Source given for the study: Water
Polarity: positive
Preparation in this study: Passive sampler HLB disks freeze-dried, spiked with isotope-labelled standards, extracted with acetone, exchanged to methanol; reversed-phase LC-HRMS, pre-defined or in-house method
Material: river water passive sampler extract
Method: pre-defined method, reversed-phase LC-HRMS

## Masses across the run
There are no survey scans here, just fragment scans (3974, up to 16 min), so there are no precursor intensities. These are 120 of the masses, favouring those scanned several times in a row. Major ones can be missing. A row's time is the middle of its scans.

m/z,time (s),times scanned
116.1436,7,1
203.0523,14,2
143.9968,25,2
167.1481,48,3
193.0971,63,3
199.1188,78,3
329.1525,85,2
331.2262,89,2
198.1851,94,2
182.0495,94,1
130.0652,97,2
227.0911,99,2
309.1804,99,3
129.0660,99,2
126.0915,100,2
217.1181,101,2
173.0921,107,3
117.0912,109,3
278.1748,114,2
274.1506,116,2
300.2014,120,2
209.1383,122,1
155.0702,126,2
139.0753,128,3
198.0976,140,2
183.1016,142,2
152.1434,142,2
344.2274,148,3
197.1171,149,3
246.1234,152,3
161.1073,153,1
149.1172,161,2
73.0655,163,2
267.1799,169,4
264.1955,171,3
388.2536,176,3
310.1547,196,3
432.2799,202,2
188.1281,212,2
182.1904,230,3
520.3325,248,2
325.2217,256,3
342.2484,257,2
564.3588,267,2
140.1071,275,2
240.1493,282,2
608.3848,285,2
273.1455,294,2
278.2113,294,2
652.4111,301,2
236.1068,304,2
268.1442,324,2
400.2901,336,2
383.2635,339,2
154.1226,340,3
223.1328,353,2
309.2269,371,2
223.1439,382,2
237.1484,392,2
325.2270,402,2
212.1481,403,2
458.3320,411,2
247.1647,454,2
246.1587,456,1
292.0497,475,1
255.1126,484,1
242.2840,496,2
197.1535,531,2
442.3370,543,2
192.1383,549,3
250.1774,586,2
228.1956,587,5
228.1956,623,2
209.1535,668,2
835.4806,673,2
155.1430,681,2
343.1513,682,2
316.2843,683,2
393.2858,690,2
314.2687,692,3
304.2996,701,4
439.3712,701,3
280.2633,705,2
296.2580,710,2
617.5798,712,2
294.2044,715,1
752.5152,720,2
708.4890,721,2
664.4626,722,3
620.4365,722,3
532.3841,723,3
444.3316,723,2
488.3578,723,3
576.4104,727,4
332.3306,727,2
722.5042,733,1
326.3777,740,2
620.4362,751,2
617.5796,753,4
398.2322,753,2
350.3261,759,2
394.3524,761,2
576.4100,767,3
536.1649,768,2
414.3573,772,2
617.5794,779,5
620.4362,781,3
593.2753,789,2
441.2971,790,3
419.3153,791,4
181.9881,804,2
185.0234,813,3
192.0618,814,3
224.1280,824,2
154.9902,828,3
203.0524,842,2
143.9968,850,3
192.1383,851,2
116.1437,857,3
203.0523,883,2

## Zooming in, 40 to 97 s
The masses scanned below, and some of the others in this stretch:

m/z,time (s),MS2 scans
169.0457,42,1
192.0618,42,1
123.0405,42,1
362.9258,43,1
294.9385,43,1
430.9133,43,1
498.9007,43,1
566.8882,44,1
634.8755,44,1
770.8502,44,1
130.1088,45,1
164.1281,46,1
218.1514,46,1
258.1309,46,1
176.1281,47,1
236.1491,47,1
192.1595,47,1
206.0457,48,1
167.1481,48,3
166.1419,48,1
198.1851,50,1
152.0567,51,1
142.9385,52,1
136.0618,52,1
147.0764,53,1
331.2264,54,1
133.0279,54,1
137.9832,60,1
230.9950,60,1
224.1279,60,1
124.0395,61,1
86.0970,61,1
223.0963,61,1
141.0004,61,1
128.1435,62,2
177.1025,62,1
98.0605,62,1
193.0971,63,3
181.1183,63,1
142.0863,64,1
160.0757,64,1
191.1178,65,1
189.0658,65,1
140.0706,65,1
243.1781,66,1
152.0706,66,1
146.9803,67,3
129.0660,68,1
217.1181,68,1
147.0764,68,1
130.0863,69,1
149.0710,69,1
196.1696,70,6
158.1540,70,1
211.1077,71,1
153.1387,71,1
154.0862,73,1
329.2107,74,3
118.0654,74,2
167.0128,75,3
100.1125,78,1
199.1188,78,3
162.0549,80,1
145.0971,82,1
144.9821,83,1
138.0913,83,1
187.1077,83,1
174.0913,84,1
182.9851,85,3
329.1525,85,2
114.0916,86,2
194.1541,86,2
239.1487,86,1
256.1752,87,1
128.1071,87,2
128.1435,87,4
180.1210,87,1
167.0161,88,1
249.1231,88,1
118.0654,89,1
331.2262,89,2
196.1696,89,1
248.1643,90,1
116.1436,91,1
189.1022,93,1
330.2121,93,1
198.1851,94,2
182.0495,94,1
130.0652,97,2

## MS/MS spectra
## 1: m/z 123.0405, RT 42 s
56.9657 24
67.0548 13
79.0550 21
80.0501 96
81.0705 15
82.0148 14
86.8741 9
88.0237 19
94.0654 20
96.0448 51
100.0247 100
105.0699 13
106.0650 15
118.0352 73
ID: Small ions: 67.0548 C5H7+.

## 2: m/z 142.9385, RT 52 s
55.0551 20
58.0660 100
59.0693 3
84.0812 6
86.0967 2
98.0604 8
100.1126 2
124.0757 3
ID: No annotation.

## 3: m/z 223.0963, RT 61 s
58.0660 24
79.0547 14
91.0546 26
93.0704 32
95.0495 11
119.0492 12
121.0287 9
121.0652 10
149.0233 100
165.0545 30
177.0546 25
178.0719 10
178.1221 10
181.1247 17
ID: Tentatively Diethyl phthalate, CCOC(=O)c1ccccc1C(=O)OCC or a related isomer (C12H14O4, [M+H]+). Estimated probability 0.59.
Ranked candidates for C12H14O4 [M+H]+:
Diethyl phthalate, CCOC(=O)c1ccccc1C(=O)OCC: 0.23
2,2-diethoxy-1-benzofuran-3-one, CCOC1(OCC)Oc2ccccc2C1=O: 0.04
not listed: 0.73

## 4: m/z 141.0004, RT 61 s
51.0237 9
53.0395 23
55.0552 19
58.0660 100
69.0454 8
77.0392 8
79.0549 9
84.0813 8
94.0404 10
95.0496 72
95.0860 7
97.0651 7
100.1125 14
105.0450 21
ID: Ion formula C6H5O2S+; adduct and structure open. Another ion of the same compound would help confirm this. Much of the strong signal is not assigned to this ion.

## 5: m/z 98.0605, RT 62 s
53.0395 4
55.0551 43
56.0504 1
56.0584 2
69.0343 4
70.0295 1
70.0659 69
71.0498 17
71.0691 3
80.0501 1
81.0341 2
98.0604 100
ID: Neutral losses: HCN to 71.0498, CO to 70.0659, HNCO to 55.0551.

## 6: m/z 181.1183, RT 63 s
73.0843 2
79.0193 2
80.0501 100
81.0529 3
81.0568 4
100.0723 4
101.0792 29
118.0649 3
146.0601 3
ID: Ranked ion formulas (unconfirmed): C6H17N2O4+ 0.26.

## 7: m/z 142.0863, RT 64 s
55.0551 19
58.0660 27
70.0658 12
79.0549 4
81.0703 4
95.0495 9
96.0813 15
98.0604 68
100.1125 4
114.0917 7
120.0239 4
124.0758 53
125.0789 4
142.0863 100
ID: Likely formula C7H11NO2 ([M+H]+, ion C7H12NO2+). Estimated probability 0.75.

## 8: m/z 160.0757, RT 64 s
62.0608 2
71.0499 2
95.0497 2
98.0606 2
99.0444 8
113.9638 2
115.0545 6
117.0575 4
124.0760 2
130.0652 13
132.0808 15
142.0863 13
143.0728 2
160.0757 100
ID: Likely formula C10H9NO ([M+H]+, ion C10H10NO+). Estimated probability 0.76.

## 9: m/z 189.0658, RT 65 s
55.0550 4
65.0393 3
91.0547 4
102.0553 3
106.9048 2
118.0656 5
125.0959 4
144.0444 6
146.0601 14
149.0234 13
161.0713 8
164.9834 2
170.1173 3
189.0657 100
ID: Best ion formula, uncertain: C10H9N2O2+. Estimated probability 0.68.
Ranked candidates for C10H8N2O2 [M+H]+:
1,3-bis(isocyanatomethyl)benzene, O=C=NCc1cccc(CN=C=O)c1: 0.13
not listed: 0.87

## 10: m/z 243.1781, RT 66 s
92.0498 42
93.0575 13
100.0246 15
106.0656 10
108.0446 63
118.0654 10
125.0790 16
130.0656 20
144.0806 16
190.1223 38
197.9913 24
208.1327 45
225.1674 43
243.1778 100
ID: Neutral losses: H2O to 225.1674.

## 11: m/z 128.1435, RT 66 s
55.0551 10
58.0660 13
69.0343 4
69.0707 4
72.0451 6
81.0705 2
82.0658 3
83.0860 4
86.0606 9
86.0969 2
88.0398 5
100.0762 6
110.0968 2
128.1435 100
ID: Ion formula C8H18N+; adduct and structure open. This scan alone may not settle the call.

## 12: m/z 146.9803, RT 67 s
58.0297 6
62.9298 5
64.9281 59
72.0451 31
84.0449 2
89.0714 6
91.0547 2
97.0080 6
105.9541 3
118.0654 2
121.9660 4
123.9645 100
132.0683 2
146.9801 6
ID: Likely inorganic or metal-containing ion. Estimated probability 0.80.

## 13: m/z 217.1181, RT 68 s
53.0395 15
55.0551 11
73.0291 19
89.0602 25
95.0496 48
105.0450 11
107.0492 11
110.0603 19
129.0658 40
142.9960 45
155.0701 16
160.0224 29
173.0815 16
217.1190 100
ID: Small ions: 173.0815 C8H13O4+, 129.0658 C5H9N2O2+, 110.0603 C6H8NO+, 95.0496 C6H7O+, 89.0602 C4H9O2+. Possible markers: 89.0602 (polyethylene glycol unit).

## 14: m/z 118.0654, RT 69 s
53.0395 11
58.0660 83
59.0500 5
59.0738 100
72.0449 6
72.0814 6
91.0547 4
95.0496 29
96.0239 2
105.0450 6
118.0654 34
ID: Ion formula C8H8N+; adduct and structure open.

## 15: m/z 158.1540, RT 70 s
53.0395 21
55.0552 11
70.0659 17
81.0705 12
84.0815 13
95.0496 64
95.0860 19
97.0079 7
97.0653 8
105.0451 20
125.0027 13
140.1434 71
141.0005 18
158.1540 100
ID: Best ion formula, uncertain: C9H20NO+. Estimated probability 0.59.

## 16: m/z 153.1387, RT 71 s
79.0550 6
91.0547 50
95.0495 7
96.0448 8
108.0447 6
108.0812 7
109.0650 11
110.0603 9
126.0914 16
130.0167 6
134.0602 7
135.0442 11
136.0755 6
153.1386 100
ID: Ion formula C9H17N2+; adduct and structure open. Another ion of the same compound would help confirm this.

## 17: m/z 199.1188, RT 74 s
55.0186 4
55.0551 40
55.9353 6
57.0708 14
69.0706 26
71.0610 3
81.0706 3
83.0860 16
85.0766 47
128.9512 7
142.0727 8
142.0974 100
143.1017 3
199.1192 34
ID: Tentatively Mebicar, CN1C(=O)N(C)C2C1N(C)C(=O)N2C (C8H14N4O2, [M+H]+). Estimated probability 0.66. Class: Azolidines.
Ranked candidates for C8H14N4O2 [M+H]+:
Mebicar, CN1C(=O)N(C)C2C1N(C)C(=O)N2C: 0.66
CN1C(=O)N(C)C2(C)C1NC(=O)N2C: 0.05
CN1C(=O)NC2(C)C1N(C)C(=O)N2C (in silico): 0.03
not listed: 0.26

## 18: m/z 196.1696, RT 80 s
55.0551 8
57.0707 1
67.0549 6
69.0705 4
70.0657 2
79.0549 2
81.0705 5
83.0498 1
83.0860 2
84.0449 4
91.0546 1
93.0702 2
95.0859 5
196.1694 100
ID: Likely formula C12H21NO ([M+H]+, ion C12H22NO+). Estimated probability 0.75.
Ranked candidates for C12H21NO [M+H]+:
5-[(E)-oct-1-enyl]pyrrolidin-2-one, CCCCCCC=CC1CCC(=O)N1: 0.17
not listed: 0.83

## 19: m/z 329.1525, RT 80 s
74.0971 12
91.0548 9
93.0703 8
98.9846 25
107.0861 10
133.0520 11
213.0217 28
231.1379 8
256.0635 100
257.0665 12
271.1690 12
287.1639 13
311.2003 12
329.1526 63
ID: Likely tiapride, CCN(CC)CCNC(=O)c1cc(S(C)(=O)=O)ccc1OC (C15H24N2O4S, [M+H]+). Estimated probability 0.87.
Ranked candidates for C15H24N2O4S [M+H]+:
tiapride, CCN(CC)CCNC(=O)c1cc(S(C)(=O)=O)ccc1OC: 0.87
not listed: 0.13

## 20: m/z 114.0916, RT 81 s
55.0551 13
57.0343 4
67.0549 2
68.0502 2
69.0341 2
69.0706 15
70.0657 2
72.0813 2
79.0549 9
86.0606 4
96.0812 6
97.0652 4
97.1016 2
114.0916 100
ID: Tentatively Caprolactam, OC1=NCCCCC1 (C6H11NO, [M+H]+). Estimated probability 0.54.
Ranked candidates for C6H11NO [M+H]+:
Caprolactam, OC1=NCCCCC1: 0.54
Cyclohexanone oxime, ON=C1CCCCC1: 0.07
not listed: 0.39

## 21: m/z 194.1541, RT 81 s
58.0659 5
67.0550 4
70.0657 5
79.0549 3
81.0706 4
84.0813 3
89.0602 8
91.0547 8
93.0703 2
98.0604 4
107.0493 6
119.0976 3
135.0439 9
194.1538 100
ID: Best ion formula, uncertain: C12H20NO+. This spectrum alone may not be enough to confirm it. Estimated probability 0.83.
Ranked candidates for C12H19NO [M+H]+:
1-azatricyclo[7.3.1.05,13]tridecan-2-one, O=C1CCC2CCCC3CCCN1C32: 0.12
not listed: 0.88

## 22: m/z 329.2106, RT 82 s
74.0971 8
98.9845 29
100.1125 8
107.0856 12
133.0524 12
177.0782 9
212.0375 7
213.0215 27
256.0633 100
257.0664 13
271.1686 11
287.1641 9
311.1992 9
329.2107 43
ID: Ion formula C21H29O3+; adduct and structure open. This scan alone may not settle the call. Much of the strong signal is not assigned to this ion.

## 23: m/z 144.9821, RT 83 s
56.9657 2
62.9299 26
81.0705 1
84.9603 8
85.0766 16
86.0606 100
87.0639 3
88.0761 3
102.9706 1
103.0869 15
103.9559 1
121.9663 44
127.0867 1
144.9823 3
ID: Probably not a sample metabolite as such: iron adduct ion, FeC3H7NO2+. This scan alone may not settle the call. Estimated probability 0.95.

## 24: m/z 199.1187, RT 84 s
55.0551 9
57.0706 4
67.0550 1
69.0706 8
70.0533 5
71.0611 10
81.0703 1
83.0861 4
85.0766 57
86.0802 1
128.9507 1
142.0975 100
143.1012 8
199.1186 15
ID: Tentatively Mebicar, CN1C(=O)N(C)C2C1N(C)C(=O)N2C (C8H14N4O2, [M+H]+). Estimated probability 0.68.
Ranked candidates for C8H14N4O2 [M+H]+:
Mebicar, CN1C(=O)N(C)C2C1N(C)C(=O)N2C: 0.68
CN1C(=O)N(C)C2(C)C1NC(=O)N2C: 0.05
CN1C(=O)NC2(C)C1N(C)C(=O)N2C (in silico): 0.03
not listed: 0.24

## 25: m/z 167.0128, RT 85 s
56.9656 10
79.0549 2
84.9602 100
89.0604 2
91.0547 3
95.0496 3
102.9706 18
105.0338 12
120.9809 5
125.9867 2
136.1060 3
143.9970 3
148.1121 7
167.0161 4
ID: Likely inorganic or metal-containing ion. Estimated probability 0.80.

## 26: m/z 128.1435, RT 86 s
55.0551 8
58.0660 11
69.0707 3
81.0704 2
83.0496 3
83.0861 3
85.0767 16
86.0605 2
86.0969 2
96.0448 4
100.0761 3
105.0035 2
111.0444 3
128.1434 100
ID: Likely formula C8H17N ([M+H]+, ion C8H18N+).

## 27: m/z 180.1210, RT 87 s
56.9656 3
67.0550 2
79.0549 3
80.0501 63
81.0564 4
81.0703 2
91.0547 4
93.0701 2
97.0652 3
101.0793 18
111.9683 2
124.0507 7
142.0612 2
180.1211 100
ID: Unknown.

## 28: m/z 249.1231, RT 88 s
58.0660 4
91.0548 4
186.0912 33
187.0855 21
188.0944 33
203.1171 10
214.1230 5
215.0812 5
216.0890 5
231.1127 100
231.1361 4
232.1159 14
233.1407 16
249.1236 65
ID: Likely formula C13H16N2O3 ([M+H]+, ion C13H17N2O3+). Estimated probability 0.82.

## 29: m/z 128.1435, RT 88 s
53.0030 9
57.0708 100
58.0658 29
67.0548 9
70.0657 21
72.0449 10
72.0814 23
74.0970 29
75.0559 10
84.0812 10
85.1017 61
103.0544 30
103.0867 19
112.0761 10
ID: Likely formula C8H17N ([M+H]+, ion C8H18N+). Estimated probability 0.72.

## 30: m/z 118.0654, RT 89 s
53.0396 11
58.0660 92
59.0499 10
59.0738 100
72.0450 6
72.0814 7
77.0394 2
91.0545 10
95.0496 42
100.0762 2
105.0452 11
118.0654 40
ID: Ion formula C8H8N+; adduct and structure open.

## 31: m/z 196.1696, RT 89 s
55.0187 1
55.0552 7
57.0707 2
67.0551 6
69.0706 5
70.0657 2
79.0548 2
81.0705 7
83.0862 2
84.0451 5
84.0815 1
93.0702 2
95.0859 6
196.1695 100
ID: Likely formula C12H21NO ([M+H]+, ion C12H22NO+). Estimated probability 0.75.
Ranked candidates for C12H21NO [M+H]+:
5-[(E)-oct-1-enyl]pyrrolidin-2-one, CCCCCCC=CC1CCC(=O)N1: 0.17
not listed: 0.83

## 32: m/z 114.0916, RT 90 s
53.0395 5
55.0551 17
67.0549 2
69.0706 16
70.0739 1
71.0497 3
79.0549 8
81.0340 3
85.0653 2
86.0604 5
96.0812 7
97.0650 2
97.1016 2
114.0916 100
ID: Likely Caprolactam, OC1=NCCCCC1 (C6H11NO, [M+H]+). Estimated probability 0.74.
Ranked candidates for C6H11NO [M+H]+:
Caprolactam, OC1=NCCCCC1: 0.74
not listed: 0.26

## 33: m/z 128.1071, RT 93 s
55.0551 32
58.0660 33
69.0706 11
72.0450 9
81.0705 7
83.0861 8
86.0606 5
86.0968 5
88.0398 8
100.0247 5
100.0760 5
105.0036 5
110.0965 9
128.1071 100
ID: Likely formula C7H13NO ([M+H]+, ion C7H14NO+). Estimated probability 0.71.

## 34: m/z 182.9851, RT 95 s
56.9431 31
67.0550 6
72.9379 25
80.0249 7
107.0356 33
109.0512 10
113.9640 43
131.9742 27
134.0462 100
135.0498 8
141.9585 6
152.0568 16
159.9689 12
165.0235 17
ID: Unassigned.

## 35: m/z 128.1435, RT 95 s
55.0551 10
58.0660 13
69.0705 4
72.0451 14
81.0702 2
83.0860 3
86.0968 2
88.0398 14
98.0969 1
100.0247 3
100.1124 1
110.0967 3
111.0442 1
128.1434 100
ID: Best ion formula, uncertain: C8H18N+.

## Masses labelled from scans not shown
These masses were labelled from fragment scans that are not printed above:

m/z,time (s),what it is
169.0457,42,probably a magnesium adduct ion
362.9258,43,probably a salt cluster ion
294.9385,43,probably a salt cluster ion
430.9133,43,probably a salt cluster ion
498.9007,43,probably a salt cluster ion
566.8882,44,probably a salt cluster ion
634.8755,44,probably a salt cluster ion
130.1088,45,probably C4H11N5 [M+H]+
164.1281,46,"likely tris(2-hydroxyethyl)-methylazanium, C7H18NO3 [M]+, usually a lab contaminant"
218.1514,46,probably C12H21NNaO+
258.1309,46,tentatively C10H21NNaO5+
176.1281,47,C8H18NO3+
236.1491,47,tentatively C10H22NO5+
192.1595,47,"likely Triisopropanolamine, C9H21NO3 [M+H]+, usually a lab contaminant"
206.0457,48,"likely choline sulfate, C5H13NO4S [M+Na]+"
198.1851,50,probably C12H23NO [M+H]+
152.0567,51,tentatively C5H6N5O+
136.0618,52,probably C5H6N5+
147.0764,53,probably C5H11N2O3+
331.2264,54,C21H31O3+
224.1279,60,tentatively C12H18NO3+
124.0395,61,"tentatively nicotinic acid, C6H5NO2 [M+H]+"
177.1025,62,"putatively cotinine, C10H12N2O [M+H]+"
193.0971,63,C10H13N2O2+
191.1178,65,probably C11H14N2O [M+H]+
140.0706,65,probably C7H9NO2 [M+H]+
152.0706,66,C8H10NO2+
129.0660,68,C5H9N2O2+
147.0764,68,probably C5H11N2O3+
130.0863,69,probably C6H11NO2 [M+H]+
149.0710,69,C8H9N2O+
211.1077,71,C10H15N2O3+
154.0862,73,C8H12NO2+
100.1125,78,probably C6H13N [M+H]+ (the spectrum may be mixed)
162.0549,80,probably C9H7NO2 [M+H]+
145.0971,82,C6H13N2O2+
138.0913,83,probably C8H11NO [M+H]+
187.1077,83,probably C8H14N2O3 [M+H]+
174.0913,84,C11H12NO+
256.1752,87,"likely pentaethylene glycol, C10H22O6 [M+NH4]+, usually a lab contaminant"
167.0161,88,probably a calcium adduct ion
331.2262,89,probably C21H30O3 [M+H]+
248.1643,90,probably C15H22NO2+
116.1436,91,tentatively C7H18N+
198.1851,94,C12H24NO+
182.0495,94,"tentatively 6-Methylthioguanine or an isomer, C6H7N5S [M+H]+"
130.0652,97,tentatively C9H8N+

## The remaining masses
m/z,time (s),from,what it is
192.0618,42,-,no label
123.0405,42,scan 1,no label
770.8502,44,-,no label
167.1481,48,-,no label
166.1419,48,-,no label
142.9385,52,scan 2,no label
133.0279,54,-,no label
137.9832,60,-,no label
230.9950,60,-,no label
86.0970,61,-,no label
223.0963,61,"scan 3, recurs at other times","tentatively Diethyl phthalate or an isomer, C12H14O4 [M+H]+, usually a lab contaminant (perhaps background, or a peak's tail)"
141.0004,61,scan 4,probably C6H5O2S+ (the spectrum may be mixed)
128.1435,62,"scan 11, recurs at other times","probably C8H18N+ (perhaps background, or a peak's tail)"
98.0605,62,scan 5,no label
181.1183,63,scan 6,no label
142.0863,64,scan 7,probably C7H11NO2 [M+H]+
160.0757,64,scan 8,probably C10H9NO [M+H]+
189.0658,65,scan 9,tentatively C10H9N2O2+
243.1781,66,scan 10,no label
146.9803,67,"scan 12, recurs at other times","probably an inorganic or metal-containing ion (perhaps background, or a peak's tail)"
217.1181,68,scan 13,no label
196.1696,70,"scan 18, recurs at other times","probably C12H21NO [M+H]+ (perhaps background, or a peak's tail)"
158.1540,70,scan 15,tentatively C9H20NO+
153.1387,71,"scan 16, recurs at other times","probably C9H17N2+ (perhaps background, or a peak's tail)"
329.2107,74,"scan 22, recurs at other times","probably C21H29O3+ (the spectrum may be mixed) (perhaps background, or a peak's tail)"
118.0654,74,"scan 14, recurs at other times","probably C8H8N+ (perhaps background, or a peak's tail)"
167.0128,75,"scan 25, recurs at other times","probably an inorganic or metal-containing ion (perhaps background, or a peak's tail)"
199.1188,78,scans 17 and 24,"tentatively Mebicar, C8H14N4O2 [M+H]+"
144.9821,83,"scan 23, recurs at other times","probably an iron adduct ion (perhaps background, or a peak's tail)"
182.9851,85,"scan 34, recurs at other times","no label (perhaps background, or a peak's tail)"
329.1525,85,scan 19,"likely tiapride, C15H24N2O4S [M+H]+"
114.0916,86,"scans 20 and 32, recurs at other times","likely Caprolactam, C6H11NO [M+H]+, usually a lab contaminant (perhaps background, or a peak's tail)"
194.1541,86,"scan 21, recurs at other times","tentatively C12H20NO+ (perhaps background, or a peak's tail)"
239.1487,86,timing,"probably [M+H]+ of the molecule that gives 256.1752 (likely pentaethylene glycol), usually a lab contaminant"
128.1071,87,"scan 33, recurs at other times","probably C7H13NO [M+H]+ (perhaps background, or a peak's tail)"
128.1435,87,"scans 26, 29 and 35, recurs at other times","probably C8H17N [M+H]+ (perhaps background, or a peak's tail)"
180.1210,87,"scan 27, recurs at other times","no label (perhaps background, or a peak's tail)"
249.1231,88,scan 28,probably C13H16N2O3 [M+H]+
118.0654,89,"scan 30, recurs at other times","probably C8H8N+ (perhaps background, or a peak's tail)"
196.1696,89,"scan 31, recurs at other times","probably C12H21NO [M+H]+ (perhaps background, or a peak's tail)"
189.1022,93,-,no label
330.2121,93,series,"likely a PEG-type polymer or detergent, one of a series with steps of C2H4O"

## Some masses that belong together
- At 87 s, 2 masses probably come from one molecule, likely pentaethylene glycol (C10H22O6), usually a lab contaminant: 256.1752 [M+NH4]+ and 239.1487 [M+H]+.